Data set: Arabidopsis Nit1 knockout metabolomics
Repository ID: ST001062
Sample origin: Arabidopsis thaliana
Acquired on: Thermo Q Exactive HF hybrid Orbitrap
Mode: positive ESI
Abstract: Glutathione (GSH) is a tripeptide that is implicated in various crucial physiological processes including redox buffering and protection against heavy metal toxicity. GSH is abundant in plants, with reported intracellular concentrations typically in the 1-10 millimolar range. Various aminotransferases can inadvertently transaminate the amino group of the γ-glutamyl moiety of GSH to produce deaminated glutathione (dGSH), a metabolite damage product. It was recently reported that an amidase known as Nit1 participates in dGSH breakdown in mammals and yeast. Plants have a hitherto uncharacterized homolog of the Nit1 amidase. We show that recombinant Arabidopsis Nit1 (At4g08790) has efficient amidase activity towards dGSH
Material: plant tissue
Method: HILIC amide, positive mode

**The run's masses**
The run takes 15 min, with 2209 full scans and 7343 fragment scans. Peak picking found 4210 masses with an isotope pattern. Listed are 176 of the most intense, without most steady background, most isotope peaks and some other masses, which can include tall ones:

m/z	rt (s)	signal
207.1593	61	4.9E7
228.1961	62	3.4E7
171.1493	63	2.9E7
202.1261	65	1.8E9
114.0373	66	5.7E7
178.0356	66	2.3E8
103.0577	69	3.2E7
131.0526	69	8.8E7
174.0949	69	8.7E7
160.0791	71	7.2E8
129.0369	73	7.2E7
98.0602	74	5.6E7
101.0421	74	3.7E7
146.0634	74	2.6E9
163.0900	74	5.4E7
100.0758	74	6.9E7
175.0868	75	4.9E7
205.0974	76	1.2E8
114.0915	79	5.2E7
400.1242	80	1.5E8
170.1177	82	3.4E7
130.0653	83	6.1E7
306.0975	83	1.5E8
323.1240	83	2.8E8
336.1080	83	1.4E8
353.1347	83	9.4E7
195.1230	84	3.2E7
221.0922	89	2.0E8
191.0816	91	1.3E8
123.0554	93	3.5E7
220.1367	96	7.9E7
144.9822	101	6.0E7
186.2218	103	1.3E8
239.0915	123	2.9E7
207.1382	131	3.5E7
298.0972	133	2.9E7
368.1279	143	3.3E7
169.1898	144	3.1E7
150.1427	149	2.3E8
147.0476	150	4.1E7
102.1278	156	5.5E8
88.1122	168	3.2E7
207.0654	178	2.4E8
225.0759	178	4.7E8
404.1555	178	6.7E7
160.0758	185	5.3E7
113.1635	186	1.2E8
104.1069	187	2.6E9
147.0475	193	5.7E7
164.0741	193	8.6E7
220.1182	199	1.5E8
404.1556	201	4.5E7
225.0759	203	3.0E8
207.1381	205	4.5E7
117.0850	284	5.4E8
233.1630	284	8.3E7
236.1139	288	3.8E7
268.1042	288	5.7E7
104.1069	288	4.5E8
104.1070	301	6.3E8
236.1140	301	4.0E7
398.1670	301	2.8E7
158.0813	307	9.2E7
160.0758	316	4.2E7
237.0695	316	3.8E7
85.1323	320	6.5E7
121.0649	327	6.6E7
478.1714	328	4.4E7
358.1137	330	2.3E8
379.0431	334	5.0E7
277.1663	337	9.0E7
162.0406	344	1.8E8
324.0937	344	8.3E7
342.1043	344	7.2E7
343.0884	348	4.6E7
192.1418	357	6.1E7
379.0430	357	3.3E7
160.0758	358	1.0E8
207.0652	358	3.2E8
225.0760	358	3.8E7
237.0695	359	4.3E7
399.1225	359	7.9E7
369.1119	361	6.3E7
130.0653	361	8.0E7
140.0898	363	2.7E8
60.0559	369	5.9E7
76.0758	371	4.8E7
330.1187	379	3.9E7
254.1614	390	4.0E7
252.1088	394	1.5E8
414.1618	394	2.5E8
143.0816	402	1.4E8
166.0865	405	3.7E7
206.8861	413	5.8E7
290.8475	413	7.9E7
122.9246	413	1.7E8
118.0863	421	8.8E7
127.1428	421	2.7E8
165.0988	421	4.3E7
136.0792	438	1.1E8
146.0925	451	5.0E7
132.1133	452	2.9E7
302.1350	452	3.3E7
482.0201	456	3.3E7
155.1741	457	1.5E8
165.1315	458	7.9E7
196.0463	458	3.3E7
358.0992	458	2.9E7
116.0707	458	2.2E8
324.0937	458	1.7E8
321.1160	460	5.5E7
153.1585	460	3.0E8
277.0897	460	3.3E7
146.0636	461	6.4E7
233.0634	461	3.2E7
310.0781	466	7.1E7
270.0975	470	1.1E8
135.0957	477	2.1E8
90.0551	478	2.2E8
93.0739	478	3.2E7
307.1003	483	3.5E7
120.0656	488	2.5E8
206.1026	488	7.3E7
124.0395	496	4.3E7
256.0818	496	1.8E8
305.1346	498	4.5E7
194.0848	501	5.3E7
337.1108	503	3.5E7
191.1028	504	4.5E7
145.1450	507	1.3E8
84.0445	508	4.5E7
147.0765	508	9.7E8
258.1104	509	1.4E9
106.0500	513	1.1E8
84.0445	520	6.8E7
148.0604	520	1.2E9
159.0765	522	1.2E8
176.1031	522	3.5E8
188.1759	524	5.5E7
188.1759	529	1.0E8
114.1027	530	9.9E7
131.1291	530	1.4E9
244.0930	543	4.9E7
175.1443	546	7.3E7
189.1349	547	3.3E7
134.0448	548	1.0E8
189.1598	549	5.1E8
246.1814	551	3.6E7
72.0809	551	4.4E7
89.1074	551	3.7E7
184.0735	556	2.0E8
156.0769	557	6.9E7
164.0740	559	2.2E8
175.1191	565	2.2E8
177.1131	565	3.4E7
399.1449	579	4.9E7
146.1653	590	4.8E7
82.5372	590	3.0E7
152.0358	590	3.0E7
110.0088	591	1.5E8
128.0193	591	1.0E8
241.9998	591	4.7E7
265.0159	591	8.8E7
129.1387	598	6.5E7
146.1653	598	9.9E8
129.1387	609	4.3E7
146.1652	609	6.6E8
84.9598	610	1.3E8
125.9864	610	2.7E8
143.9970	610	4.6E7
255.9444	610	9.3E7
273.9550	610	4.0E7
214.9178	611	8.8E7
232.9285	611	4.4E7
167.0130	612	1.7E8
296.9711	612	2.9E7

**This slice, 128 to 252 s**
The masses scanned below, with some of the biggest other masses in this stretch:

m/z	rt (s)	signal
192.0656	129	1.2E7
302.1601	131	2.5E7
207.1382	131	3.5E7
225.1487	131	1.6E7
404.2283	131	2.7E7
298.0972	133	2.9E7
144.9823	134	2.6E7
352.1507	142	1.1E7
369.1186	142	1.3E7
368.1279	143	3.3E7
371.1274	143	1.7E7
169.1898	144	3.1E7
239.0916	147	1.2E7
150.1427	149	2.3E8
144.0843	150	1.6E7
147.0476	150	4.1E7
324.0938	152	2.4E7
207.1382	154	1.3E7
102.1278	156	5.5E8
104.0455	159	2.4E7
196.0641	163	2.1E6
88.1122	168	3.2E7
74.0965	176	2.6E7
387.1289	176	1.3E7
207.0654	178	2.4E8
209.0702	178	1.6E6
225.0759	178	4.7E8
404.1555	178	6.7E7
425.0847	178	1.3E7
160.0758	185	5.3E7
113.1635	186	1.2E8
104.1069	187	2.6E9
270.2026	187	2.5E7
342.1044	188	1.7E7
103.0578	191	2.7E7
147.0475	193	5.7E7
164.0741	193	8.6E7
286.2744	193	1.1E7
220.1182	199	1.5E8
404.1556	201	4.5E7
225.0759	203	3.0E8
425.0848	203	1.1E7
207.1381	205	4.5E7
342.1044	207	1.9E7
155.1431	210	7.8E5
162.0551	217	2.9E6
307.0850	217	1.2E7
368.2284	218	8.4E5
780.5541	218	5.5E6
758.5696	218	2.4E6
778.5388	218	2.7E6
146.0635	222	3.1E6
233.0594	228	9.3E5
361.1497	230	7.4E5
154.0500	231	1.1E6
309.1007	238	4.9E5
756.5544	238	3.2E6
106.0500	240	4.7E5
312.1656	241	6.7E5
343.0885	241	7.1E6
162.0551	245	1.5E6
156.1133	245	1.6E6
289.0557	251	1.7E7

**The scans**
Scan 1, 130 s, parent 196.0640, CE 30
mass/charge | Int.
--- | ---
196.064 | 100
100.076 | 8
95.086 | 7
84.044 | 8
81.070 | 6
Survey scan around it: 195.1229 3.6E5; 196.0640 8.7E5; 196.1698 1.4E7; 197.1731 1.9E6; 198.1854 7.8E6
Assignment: Likely MES, O=S(=O)(O)CCN1CCOCC1 (C6H13NO4S, [M+H]+). Estimated probability 0.75. The spectrum may be mixed.
Annotated peaks:
  81.070: C6H9+
  84.044: C4H6NO+
  100.076: C5H10NO+ methylene-morpholinium
  196.064: precursor
Structure candidates for C6H13NO4S [M+H]+, most likely first:
  MES, O=S(=O)(O)CCN1CCOCC1 (75%)
  not listed (25%)

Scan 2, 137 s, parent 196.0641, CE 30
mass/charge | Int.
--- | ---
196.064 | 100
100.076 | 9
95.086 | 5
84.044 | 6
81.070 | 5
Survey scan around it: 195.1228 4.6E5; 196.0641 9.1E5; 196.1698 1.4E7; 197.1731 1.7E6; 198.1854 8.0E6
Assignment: Likely MES, O=S(=O)(O)CCN1CCOCC1 (C6H13NO4S, [M+H]+). Estimated probability 0.75. The spectrum may be mixed.
Annotated peaks:
  81.070: C6H9+
  84.044: C4H6NO+
  100.076: C5H10NO+ methylene-morpholinium
  196.064: precursor
Structure candidates for C6H13NO4S [M+H]+, most likely first:
  MES, O=S(=O)(O)CCN1CCOCC1 (75%)
  not listed (25%)

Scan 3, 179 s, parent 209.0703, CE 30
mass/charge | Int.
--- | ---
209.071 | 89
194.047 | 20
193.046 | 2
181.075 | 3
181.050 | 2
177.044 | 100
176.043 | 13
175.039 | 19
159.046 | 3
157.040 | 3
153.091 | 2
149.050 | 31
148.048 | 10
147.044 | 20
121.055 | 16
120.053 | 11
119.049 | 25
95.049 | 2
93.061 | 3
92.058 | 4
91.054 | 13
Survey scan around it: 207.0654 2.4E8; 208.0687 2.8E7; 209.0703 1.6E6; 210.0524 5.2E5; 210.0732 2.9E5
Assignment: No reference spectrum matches. Formula: undetermined. Precursor loses CH4O to 177.044, C2H4O2 to 149.050. Low-mass fragments fit 91.054 C7H7+.

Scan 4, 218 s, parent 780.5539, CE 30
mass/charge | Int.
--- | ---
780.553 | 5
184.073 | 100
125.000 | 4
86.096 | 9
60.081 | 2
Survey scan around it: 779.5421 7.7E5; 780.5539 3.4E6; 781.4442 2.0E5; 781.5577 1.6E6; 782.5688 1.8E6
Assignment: Fragments are those of a phosphatidylcholine. Mass fits PC 36:5, C44H78NO8P, as [M+H]+.
Annotated peaks:
  86.096: C5H12N+
  125.000: C2H6O4P+
  184.073: C5H15NO4P+
  780.553: precursor

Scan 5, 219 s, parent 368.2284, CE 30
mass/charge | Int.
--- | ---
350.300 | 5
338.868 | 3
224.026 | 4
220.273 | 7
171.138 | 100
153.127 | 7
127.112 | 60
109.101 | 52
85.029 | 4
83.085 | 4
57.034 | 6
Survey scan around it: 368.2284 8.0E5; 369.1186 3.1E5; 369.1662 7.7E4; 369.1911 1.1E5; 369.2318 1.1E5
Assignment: Likely formula C16H30O8 ([M+NH4]+, ion C16H34NO8+). Estimated probability 0.96.
Annotated peaks:
  57.034: C3H5O+
  85.029: C4H5O2+
  109.101: C8H13+
  127.112: C8H15O+
  153.127: C10H17O+
  171.138: C10H19O2+ (loss of C6H15NO6)

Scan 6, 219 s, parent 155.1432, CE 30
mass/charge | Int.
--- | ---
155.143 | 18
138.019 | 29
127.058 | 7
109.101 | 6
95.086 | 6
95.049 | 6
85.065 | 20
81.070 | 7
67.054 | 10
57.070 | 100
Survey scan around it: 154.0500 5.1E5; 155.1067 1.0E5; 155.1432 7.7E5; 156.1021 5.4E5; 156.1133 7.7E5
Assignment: Likely formula C10H18O ([M+H]+, ion C10H19O+). Estimated probability 0.82.
Annotated peaks:
  57.070: C4H9+ (loss of C6H10O)
  67.054: C5H7+ (loss of C5H12O)
  81.070: C6H9+ (loss of C4H10O)
  85.065: C5H9O+ (loss of C5H10)
  95.086: C7H11+ (loss of C3H8O)
  109.101: C8H13+ (loss of C2H6O)
  155.143: precursor
Structure candidates, most likely first:
  2,6-dimethyloct-2-en-4-one, CCC(C)CC(=O)C=C(C)C as [M+H]+ (6%)
  Capric acid, CCCCCCCCCC(=O)O as [M+H-H2O]+ (4%)
  not listed (90%)

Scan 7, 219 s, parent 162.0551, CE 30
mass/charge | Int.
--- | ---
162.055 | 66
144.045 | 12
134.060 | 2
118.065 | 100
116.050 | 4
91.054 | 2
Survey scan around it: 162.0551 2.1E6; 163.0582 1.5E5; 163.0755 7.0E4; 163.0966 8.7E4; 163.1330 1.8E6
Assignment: C9H7NO2, seen as [M+H]+. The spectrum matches Indole-3-carboxylic acid, O=C(O)c1c[nH]c2ccccc12 (MSI level 2). Compound class: Indoles and derivatives.
Annotated peaks:
  91.054: C7H7+ (loss of C2HNO2)
  116.050: C8H6N+ (loss of CH2O2)
  118.065: C8H8N+ (loss of CO2)
  134.060: C8H8NO+ (loss of CO)
  144.045: C9H6NO+ (loss of H2O)
  162.055: precursor

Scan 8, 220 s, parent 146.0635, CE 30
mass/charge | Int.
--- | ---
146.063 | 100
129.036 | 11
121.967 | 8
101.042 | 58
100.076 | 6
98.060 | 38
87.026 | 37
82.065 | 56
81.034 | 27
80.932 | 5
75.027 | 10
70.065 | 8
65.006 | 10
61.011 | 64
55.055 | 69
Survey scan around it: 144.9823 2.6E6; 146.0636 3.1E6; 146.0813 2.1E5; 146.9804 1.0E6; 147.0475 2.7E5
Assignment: The ion is C6H12NOS+. Estimated probability 1.00. Likely class: Sulfoxides.
Annotated peaks:
  55.055: C4H7+ (loss of C2H5NOS)
  61.011: C2H5S+ (loss of C4H7NO)
  65.006: CH5OS+ (loss of C5H7N)
  70.065: C4H8N+ (loss of C2H4OS)
  75.027: C3H7S+ (loss of C3H5NO)
  81.034: C5H5O+
  82.065: C5H8N+ (loss of CH4OS)
  87.026: C4H7S+ (loss of C2H5NO)
  98.060: C5H8NO+ (loss of CH4S)
  100.076: C5H10NO+ (loss of CH2S)
  101.042: C5H9S+ (loss of CH3NO)
  129.036: C6H9OS+ (loss of NH3)
  146.063: precursor

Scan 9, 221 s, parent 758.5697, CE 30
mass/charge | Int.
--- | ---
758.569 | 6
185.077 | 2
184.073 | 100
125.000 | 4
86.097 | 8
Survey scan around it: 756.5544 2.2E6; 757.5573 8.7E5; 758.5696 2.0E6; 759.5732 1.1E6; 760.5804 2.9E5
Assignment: Level 3: PC 34:2 | C42H80NO8P | [M+H]+.
Annotated peaks:
  86.097: C5H12N+
  184.073: C5H15NO4P+
  758.569: precursor

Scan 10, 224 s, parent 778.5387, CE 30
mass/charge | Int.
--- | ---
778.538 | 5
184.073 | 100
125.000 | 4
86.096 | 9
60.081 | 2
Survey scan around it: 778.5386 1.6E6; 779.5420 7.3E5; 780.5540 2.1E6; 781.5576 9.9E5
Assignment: Likely formula C44H76NO8P ([M+H]+, ion C44H77NO8P+). Estimated probability 0.97.
Annotated peaks:
  86.096: C5H12N+
  125.000: C2H6O4P+
  184.073: C5H15NO4P+
  778.538: precursor

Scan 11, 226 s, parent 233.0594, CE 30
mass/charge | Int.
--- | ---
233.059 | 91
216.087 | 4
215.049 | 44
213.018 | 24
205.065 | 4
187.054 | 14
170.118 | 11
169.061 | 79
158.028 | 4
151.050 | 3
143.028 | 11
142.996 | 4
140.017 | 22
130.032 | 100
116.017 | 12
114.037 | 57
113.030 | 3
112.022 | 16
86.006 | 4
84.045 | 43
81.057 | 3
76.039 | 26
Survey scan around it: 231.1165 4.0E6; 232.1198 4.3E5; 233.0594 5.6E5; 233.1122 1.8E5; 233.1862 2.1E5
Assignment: The ion is C8H13N2O4S+. Estimated probability 0.99. Likely class: Carboxylic acids and derivatives.
Annotated peaks:
  76.039: C2H6NO2+ (loss of C6H7NO2S)
  84.045: C4H6NO+ (loss of C4H7NO3S)
  112.022: C5H6NS+ (loss of C3H7NO4)
  114.037: C5H8NS+ (loss of C3H5NO4)
  116.017: C4H6NOS+ (loss of C4H7NO3)
  130.032: C5H8NOS+ (loss of C3H5NO3)
  140.017: C6H6NOS+ (loss of C2H7NO3)
  143.028: C5H7N2OS+ (loss of C3H6O3)
  158.028: C6H8NO2S+ (loss of C2H5NO2)
  169.061: C7H9N2O3+ (loss of CH4OS)
  187.054: C7H11N2O2S+ (loss of CH2O2)
  215.049: C8H11N2O3S+ (loss of H2O)
  233.059: precursor

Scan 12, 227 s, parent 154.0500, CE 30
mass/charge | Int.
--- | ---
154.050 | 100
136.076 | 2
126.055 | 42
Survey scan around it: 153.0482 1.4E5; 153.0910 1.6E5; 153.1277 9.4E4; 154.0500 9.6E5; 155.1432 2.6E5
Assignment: Likely formula C7H7NO3 ([M+H]+, ion C7H8NO3+). Estimated probability 0.96.
Annotated peaks:
  126.055: C6H8NO2+ (loss of CO)
  154.050: precursor

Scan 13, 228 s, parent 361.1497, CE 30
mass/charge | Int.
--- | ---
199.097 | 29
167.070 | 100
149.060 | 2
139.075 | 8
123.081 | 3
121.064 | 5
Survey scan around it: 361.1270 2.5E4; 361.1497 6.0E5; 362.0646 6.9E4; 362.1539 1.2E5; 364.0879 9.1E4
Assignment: Likely formula C16H24O9 ([M+H]+, ion C16H25O9+). Estimated probability 0.97.
Annotated peaks:
  121.064: C8H9O+
  139.075: C8H11O2+
  167.070: C9H11O3+ (loss of C7H14O6)
  199.097: C10H15O4+ (loss of C6H10O5)
Structure candidates for C16H24O9 [M+H]+, most likely first:
  COC(=O)C1=COC(OC2OC(CO)C(O)C(O)C2O)C2CCCC12 (in silico) (13%)
  not listed (87%)

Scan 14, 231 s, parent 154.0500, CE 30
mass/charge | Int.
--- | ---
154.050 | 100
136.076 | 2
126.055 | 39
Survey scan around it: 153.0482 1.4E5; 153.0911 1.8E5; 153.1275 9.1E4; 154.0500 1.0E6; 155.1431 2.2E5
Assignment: Likely formula C7H7NO3 ([M+H]+, ion C7H8NO3+). Estimated probability 0.99. Likely class: Pyridines and derivatives.
Annotated peaks:
  126.055: C6H8NO2+ (loss of CO)
  154.050: precursor

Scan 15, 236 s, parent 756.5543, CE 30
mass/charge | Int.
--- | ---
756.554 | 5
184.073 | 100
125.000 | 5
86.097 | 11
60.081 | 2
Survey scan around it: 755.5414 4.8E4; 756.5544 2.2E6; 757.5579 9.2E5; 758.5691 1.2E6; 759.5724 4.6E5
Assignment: [M+H]+ of PC 34:3, C42H78NO8P (rule-based lipid annotation).
Annotated peaks:
  86.097: C5H12N+
  125.000: C2H6O4P+
  184.073: C5H15NO4P+
  756.554: precursor

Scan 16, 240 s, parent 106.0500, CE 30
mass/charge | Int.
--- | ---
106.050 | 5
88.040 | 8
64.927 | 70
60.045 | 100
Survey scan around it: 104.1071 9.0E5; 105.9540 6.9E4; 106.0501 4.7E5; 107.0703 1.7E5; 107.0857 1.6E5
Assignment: Likely formula C3H7NO3 ([M+H]+, ion C3H8NO3+). Estimated probability 0.97.
Annotated peaks:
  60.045: C2H6NO+ (loss of CH2O2)
  88.040: C3H6NO2+ (loss of H2O)
  106.050: precursor
Structure candidates for C3H7NO3 [M+H]+, most likely first:
  SERINE, NC(CO)C(=O)O (41%)
  not listed (59%)

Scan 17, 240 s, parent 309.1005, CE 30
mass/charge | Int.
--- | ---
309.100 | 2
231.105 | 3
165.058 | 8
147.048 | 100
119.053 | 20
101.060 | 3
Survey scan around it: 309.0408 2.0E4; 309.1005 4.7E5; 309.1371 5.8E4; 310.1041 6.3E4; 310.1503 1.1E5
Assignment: Tentative composition C12H21O7S+. This ion alone may not settle the call. Estimated probability 0.87.
Annotated peaks:
  119.053: C5H11OS+ (loss of C7H10O6)
  147.048: C6H11O2S+ (loss of C6H10O5)
  165.058: C6H13O3S+ (loss of C6H8O4)
  309.100: precursor

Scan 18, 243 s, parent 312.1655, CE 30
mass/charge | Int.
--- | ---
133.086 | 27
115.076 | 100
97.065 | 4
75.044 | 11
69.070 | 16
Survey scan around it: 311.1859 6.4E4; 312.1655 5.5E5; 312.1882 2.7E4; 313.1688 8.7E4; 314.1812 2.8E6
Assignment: The ion is C12H26NO8+. Estimated probability 1.00.
Annotated peaks:
  69.070: C5H9+
  75.044: C3H7O2+
  97.065: C6H9O+
  115.076: C6H11O2+ (loss of C6H15NO6)
  133.086: C6H13O3+ (loss of C6H13NO5)

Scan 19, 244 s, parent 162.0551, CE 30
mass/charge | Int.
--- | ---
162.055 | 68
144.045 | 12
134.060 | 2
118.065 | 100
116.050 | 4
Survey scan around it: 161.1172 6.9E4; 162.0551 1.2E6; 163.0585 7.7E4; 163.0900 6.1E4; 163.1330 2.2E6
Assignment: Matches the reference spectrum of Indole-3-carboxylic acid. Formula C9H7NO2, ion [M+H]+, structure O=C(O)c1c[nH]c2ccccc12. Compound class: Indoles and derivatives.
Annotated peaks:
  116.050: C8H6N+ (loss of CH2O2)
  118.065: C8H8N+ (loss of CO2)
  134.060: C8H8NO+ (loss of CO)
  144.045: C9H6NO+ (loss of H2O)
  162.055: precursor

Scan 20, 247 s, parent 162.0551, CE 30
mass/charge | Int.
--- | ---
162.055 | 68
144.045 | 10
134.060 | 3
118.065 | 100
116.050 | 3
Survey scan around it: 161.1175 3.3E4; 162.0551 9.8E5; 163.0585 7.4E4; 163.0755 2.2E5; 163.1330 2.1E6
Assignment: [M+H]+ of C9H7NO2; probably Indole-3-carboxylic acid, O=C(O)c1c[nH]c2ccccc12 or a near isomer. Estimated probability 0.77. Likely class: Indoles and derivatives.
Annotated peaks:
  118.065: C8H8N+ (loss of CO2)
  144.045: C9H6NO+ (loss of H2O)
  162.055: precursor

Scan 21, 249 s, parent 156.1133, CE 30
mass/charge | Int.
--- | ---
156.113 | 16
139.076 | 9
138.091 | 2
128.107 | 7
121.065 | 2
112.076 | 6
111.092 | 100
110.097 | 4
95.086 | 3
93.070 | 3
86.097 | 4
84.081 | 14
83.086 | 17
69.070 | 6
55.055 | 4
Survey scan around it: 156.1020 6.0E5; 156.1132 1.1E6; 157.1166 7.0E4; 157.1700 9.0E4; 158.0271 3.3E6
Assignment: Likely formula C7H13N3O ([M+H]+, ion C7H14N3O+). Estimated probability 0.72. Likely class: Carboxylic acids and derivatives.
Annotated peaks:
  69.070: C5H9+ (loss of C2H5N3O)
  83.086: C6H11+ (loss of CH3N3O)
  84.081: C5H10N+ (loss of C2H4N2O)
  86.097: C5H12N+ (loss of C2H2N2O)
  111.092: C6H11N2+ (loss of CH3NO)
  112.076: C6H10NO+ (loss of CH4N2)
  156.113: precursor

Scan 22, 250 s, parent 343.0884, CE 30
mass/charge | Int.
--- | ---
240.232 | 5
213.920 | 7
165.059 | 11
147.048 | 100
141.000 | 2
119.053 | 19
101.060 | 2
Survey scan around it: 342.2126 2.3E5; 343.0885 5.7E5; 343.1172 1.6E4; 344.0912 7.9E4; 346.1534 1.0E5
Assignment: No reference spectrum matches. Tentative formulas, best first: C12H23O7S2+ 0.26.

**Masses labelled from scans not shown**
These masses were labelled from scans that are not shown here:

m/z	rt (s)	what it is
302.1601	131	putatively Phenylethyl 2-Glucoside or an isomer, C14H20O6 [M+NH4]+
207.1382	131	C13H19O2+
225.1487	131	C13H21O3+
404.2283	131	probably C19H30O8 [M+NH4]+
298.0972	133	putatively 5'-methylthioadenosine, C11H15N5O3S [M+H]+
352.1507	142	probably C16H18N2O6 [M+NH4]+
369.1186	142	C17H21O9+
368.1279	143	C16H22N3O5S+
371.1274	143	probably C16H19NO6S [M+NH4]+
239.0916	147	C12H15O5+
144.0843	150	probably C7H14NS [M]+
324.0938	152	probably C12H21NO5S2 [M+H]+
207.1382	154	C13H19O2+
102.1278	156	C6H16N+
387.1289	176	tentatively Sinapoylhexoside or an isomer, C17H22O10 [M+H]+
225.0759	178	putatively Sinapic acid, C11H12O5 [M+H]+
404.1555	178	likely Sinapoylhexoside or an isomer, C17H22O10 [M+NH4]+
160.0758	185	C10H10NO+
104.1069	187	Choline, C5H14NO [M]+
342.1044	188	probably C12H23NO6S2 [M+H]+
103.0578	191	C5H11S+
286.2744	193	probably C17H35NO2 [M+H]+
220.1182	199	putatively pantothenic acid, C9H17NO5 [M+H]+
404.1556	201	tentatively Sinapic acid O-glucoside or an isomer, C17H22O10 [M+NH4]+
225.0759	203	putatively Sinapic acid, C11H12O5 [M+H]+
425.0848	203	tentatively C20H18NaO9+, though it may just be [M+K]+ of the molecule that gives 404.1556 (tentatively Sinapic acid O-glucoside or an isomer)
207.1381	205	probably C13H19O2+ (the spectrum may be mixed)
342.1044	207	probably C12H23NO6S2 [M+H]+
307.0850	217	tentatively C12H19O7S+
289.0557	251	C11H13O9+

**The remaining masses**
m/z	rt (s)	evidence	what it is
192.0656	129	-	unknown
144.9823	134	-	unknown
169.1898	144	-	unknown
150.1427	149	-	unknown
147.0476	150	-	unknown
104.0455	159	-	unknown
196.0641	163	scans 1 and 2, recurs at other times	likely MES, C6H13NO4S [M+H]+ (the spectrum may be mixed), usually a lab contaminant (perhaps background, or a peak's tail)
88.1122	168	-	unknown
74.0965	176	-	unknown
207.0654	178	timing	probably [M+H-H2O]+ of the molecule that gives 225.0759 (putatively Sinapic acid)
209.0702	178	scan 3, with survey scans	probably an isotope peak of 207.0654
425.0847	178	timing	probably [M+K]+ of the molecule that gives 404.1555 (likely Sinapoylhexoside or an isomer)
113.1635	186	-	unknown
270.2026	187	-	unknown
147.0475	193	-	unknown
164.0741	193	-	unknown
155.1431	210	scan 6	probably C10H18O [M+H]+
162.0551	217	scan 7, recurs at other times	putatively Indole-3-carboxylic acid, C9H7NO2 [M+H]+ (perhaps background, or a peak's tail)
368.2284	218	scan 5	probably C16H30O8 [M+NH4]+
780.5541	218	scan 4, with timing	PC 36:5, C44H78NO8P [M+H]+, though it may just be [M+Na]+ of the molecule that gives 758.5696 (PC 34:2)
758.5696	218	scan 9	PC 34:2, C42H80NO8P [M+H]+
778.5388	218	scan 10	probably C44H76NO8P [M+H]+
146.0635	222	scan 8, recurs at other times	C6H12NOS+ (perhaps background, or a peak's tail)
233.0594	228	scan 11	C8H13N2O4S+
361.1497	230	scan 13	probably C16H24O9 [M+H]+
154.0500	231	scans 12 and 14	probably C7H7NO3 [M+H]+
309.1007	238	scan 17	tentatively C12H21O7S+
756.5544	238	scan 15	PC 34:3, C42H78NO8P [M+H]+
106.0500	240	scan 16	probably C3H7NO3 [M+H]+
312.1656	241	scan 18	C12H26NO8+
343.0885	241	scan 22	unknown
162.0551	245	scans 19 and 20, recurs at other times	putatively Indole-3-carboxylic acid, C9H7NO2 [M+H]+ (perhaps background, or a peak's tail)
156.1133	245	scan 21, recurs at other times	probably C7H13N3O [M+H]+ (perhaps background, or a peak's tail)

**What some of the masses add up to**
- At 178 s, 2 masses probably come from one molecule, putatively Sinapic acid (C11H12O5): 225.0759 [M+H]+ and 207.0654 [M+H-H2O]+.
- At 178 s, 2 masses probably come from one molecule, likely Sinapoylhexoside or an isomer (C17H22O10): 404.1555 [M+NH4]+ and 425.0847 [M+K]+.